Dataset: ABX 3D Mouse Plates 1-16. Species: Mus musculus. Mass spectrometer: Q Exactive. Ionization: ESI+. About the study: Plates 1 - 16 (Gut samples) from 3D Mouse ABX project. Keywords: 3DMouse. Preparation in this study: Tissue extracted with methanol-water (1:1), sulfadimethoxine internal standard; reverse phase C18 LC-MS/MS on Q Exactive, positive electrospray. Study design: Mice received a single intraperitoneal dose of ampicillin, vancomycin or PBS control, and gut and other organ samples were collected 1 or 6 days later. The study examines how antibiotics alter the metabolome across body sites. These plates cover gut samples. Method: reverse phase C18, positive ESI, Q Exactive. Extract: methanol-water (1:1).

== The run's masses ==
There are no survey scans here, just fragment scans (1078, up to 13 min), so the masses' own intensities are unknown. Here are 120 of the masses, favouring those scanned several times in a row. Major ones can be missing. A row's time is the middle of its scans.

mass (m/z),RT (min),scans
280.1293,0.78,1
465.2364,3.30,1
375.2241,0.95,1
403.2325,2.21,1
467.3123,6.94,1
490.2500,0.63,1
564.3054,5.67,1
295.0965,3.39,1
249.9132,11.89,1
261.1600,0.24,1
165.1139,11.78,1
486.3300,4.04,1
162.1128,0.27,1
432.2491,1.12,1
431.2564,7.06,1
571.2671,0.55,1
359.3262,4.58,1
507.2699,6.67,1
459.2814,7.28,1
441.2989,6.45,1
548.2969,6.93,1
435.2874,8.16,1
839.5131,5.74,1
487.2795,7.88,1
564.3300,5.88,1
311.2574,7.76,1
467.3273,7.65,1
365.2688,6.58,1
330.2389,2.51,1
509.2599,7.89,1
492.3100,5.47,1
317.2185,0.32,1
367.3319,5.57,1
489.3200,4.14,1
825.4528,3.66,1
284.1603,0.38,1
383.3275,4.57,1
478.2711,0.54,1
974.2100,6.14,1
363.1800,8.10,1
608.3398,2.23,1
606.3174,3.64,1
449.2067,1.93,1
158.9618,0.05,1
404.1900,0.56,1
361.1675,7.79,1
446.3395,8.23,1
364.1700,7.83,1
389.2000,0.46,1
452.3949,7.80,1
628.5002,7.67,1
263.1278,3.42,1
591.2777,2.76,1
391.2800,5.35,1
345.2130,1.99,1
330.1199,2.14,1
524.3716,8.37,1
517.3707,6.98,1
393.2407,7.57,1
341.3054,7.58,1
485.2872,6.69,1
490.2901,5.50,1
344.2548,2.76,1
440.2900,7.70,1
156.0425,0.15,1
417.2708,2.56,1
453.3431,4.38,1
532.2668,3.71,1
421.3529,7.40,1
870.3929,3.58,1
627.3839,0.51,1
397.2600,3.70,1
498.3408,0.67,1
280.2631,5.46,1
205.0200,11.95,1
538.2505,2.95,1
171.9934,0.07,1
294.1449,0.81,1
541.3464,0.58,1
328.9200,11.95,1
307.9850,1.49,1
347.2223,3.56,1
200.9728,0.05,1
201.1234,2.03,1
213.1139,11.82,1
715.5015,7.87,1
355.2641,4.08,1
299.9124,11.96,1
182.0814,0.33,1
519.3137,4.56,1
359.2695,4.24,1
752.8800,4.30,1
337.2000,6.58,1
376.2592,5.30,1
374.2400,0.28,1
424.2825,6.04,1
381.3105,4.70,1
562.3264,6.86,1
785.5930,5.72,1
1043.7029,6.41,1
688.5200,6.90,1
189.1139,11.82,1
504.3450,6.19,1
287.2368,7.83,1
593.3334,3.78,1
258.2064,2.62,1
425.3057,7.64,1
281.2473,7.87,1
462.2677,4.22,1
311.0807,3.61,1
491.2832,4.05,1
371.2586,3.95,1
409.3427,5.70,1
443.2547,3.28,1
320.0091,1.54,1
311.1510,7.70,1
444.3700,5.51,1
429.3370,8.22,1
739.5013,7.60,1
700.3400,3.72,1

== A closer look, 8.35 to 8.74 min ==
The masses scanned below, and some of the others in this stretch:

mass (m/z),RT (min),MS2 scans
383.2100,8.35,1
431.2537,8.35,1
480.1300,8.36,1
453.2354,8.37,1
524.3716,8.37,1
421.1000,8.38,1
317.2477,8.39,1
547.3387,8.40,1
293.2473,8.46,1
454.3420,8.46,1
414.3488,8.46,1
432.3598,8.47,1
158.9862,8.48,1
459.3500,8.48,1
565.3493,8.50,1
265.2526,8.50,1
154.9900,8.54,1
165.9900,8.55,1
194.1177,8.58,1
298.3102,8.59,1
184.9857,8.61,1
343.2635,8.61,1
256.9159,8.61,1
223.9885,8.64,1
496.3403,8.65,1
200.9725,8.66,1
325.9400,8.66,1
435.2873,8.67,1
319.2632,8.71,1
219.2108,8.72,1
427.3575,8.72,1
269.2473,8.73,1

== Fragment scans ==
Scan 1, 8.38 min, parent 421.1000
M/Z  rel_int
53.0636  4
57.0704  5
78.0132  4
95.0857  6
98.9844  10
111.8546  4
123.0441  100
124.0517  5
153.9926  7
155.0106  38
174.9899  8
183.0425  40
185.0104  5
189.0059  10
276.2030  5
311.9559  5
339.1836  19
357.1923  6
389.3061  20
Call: Low-mass fragments fit 123.0441 C7H7O2+, 95.0857 C7H11+, 57.0704 C4H9+.

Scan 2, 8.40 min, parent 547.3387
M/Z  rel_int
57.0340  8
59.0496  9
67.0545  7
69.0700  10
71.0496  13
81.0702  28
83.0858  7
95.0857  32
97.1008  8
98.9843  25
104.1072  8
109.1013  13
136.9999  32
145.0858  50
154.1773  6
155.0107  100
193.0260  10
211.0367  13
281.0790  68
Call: Ion formula probably C28H52O8P+. (p = 0.87). Class: Glycerophospholipids.
Assigned peaks: m/z 57.0340 C3H5O+; m/z 59.0496 C3H7O+; m/z 67.0545 C5H7+; m/z 69.0700 C5H9+; m/z 71.0496 C4H7O+; m/z 81.0702 C6H9+; m/z 83.0858 C6H11+; m/z 95.0857 C7H11+; m/z 97.1008 C7H13+; m/z 98.9843 H4O4P+; m/z 109.1013 C8H13+; m/z 136.9999 C3H6O4P+; m/z 145.0858 C7H13O3+; m/z 155.0107 C3H8O5P+; m/z 193.0260 C6H10O5P+; m/z 211.0367 C6H12O6P+; m/z 281.0790 C10H18O7P+

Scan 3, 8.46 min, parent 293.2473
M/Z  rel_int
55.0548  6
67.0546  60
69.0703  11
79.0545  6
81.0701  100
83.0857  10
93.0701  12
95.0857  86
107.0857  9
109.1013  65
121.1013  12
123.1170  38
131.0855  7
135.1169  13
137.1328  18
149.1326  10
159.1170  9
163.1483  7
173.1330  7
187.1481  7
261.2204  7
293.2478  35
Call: Tentatively the lipid FA 18:3 methyl ester (C19H32O2, [M+H]+). (p = 0.59).
Assigned peaks: m/z 55.0548 C4H7+; m/z 67.0546 C5H7+; m/z 69.0703 C5H9+; m/z 79.0545 C6H7+; m/z 81.0701 C6H9+; m/z 83.0857 C6H11+; m/z 93.0701 C7H9+; m/z 95.0857 C7H11+; m/z 107.0857 C8H11+; m/z 109.1013 C8H13+; m/z 121.1013 C9H13+; m/z 123.1170 C9H15+; m/z 131.0855 C10H11+; m/z 135.1169 C10H15+; m/z 137.1328 C10H17+; m/z 149.1326 C11H17+; m/z 159.1170 C12H15+; m/z 163.1483 C12H19+; m/z 261.2204 C18H29O+ (CH4O lost); m/z 293.2478 precursor

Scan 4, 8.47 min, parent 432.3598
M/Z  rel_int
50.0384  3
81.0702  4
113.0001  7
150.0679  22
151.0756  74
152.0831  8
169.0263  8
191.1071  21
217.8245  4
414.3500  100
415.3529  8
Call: Neutral losses: H2O to 414.3500. Candidate ion formulas, none certain: C26H46N3O2+ 0.74. Top candidate: [M+H]+ of C26H45N3O2. Under C26H46N3O2+: fragment formulas: 414.3500 C26H44N3O+, 191.1071 C12H15O2+, 151.0756 C9H11O2+, 81.0702 C6H9+.

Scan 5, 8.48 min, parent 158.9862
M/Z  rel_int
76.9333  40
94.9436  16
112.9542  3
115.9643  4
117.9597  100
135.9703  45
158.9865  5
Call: Reads as inorganic or metal-containing ion. (p = 0.80)

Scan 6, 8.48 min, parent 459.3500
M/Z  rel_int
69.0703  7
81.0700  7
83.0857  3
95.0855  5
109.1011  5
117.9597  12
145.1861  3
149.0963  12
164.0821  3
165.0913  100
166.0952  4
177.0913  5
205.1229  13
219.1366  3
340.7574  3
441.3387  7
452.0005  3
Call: Likely formula C29H46O4 ([M+H]+, ion C29H47O4+). (p = 0.83). Class: Prenol lipids.
Structure candidates for C29H46O4 [M+H]+, most likely first: CC(=CCCC(C)CCCC(C)CCCC1(C)CCc2c(C)c(O)c(C)c(C)c2O1)C(=O)O (in silico), p=9%; Cc1c(C)c2c(c(C=O)c1O)CCC(C)(C(=O)CCC(C)CCCC(C)CCCC(C)C)O2, p=7%; Cc1c(C)c2c(c(C)c1OCCCCC(=O)O)CCC(C)(C=CCC(C)CCCC(C)C)O2, p=4%; none of these, p=80%
Assigned peaks: m/z 69.0703 C5H9+; m/z 81.0700 C6H9+; m/z 95.0855 C7H11+; m/z 109.1011 C8H13+; m/z 149.0963 C10H13O+; m/z 165.0913 C10H13O2+; m/z 177.0913 C11H13O2+; m/z 205.1229 C13H17O2+; m/z 441.3387 C29H45O3+ (H2O lost)

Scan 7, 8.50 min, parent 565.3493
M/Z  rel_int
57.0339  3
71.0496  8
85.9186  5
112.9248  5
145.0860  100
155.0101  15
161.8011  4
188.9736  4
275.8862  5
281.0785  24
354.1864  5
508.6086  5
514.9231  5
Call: Ion formula probably C28H54O9P+.
Assigned peaks: m/z 71.0496 C4H7O+; m/z 145.0860 C7H13O3+; m/z 155.0101 C3H8O5P+; m/z 281.0785 C10H18O7P+

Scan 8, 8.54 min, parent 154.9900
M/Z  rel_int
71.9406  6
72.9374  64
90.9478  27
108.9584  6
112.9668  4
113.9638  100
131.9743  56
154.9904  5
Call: Reads as inorganic or metal-containing ion. (p = 0.80)

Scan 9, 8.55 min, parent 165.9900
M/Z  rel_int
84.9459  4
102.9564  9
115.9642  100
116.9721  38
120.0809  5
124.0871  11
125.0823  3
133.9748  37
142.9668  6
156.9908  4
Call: Reads as inorganic or metal-containing ion. (p = 0.80)

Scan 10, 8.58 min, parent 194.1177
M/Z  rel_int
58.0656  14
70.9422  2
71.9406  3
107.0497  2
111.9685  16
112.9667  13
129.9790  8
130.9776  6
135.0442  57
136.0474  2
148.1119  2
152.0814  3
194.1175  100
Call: Likely formula C11H16NO2 ([M]+, ion C11H16NO2+). (p = 0.72).
Structure candidates for C11H16NO2 [M]+, most likely first: (4-carboxyphenyl)methyl-trimethylazanium, C[N+](C)(C)Cc1ccc(C(=O)O)cc1, p=50%; none of these, p=50%
Assigned peaks: m/z 58.0656 C3H8N+; m/z 135.0442 C8H7O2+ (C3H9N lost); m/z 194.1175 precursor

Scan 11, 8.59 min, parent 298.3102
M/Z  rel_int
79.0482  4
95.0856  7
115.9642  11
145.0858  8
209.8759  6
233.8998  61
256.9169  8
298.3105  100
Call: Ion formula probably C19H40NO+.

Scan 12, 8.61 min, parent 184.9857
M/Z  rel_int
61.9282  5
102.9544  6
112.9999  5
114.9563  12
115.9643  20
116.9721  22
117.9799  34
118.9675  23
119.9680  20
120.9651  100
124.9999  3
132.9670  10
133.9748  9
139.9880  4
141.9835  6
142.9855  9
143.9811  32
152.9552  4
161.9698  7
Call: Reads as inorganic or metal-containing ion. (p = 0.80)

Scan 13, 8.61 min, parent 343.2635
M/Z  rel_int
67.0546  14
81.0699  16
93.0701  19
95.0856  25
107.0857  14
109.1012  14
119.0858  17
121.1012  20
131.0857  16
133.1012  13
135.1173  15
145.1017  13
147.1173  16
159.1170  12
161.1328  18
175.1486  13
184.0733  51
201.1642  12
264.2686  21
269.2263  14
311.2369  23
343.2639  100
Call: Neutral losses: CH4O to 311.2369. Low-mass fragments fit 161.1328 C12H17+, 159.1170 C12H15+, 147.1173 C11H15+, 145.1017 C11H13+, 135.1173 C10H15+, 133.1012 C10H13+, 131.0857 C10H11+, 121.1012 C9H13+, 119.0858 C9H11+, 109.1012 C8H13+, 107.0857 C8H11+, 95.0856 C7H11+, 93.0701 C7H9+, 81.0699 C6H9+, 67.0546 C5H7+.

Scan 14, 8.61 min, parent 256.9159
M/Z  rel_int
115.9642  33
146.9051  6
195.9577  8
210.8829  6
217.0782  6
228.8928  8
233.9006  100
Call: Reads as inorganic or metal-containing ion. (p = 0.80)

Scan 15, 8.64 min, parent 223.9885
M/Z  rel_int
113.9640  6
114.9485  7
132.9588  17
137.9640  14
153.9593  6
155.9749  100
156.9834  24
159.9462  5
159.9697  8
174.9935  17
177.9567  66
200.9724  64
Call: Reads as inorganic or metal-containing ion. (p = 0.80)

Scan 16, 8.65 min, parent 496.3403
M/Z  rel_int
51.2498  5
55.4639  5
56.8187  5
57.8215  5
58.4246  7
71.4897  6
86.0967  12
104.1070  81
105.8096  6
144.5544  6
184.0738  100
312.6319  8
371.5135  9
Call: Composition C24H51NO7P+; not identified further. (p = 1.00). Class: Glycerophospholipids.
Assigned peaks: m/z 86.0967 C5H12N+; m/z 104.1070 C5H14NO+; m/z 184.0738 C5H15NO4P+

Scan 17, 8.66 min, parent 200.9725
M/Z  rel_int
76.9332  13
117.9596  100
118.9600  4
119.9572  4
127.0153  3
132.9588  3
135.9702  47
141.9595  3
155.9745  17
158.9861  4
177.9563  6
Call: Reads as inorganic or metal-containing ion. (p = 0.80)

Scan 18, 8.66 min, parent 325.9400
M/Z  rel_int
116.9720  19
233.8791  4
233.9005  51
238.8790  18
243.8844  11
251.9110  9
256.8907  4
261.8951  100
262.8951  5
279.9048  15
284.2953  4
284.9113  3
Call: Reads as inorganic or metal-containing ion. (p = 0.80)

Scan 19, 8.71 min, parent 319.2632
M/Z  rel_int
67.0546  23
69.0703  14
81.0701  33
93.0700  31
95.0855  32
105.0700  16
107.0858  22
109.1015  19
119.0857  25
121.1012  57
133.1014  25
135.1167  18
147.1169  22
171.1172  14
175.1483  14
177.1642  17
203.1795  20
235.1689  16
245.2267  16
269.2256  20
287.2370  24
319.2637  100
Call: Tentatively the lipid FA 20:3;O methyl ester (C21H36O3, [M+H-H2O]+). (p = 0.74).
Assigned peaks: m/z 67.0546 C5H7+; m/z 69.0703 C5H9+; m/z 81.0701 C6H9+; m/z 93.0700 C7H9+; m/z 95.0855 C7H11+; m/z 105.0700 C8H9+; m/z 107.0858 C8H11+; m/z 109.1015 C8H13+; m/z 119.0857 C9H11+; m/z 121.1012 C9H13+; m/z 133.1014 C10H13+; m/z 135.1167 C10H15+; m/z 147.1169 C11H15+; m/z 171.1172 C13H15+; m/z 175.1483 C13H19+; m/z 177.1642 C13H21+; m/z 203.1795 C15H23+; m/z 235.1689 C15H23O2+ (C6H12 lost); m/z 245.2267 C18H29+ (C3H6O2 lost); m/z 269.2256 C20H29+; m/z 287.2370 C20H31O+ (CH4O lost); m/z 319.2637 precursor

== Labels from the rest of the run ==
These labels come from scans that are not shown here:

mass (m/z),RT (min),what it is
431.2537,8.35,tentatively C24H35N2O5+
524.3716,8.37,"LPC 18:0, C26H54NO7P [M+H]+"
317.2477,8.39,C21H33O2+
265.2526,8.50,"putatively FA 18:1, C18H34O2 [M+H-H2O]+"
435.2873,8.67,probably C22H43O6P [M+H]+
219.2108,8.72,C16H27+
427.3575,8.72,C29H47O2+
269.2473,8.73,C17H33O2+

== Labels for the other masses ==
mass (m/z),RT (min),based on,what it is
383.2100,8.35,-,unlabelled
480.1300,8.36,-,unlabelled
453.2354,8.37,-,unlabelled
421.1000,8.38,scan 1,unlabelled
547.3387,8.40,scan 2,tentatively C28H52O8P+
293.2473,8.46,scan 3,"tentatively FA 18:3 methyl ester, C19H32O2 [M+H]+"
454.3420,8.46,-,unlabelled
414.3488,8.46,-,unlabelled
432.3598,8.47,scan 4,unlabelled
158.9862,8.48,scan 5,probably an inorganic or metal-containing ion
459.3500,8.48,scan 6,probably C29H46O4 [M+H]+
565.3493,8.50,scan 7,tentatively C28H54O9P+
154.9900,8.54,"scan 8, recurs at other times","probably an inorganic or metal-containing ion (perhaps background, or a peak's tail)"
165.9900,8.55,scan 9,probably an inorganic or metal-containing ion
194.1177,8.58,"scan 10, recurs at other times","probably C11H16NO2 [M]+ (perhaps background, or a peak's tail)"
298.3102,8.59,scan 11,tentatively C19H40NO+
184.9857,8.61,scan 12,probably an inorganic or metal-containing ion
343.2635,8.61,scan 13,unlabelled
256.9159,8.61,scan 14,probably an inorganic or metal-containing ion
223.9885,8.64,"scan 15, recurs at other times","probably an inorganic or metal-containing ion (perhaps background, or a peak's tail)"
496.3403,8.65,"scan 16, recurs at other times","C24H51NO7P+ (perhaps background, or a peak's tail)"
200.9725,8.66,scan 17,probably an inorganic or metal-containing ion
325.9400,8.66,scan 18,probably an inorganic or metal-containing ion
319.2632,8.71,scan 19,"tentatively FA 20:3;O methyl ester, C21H36O3 [M+H-H2O]+"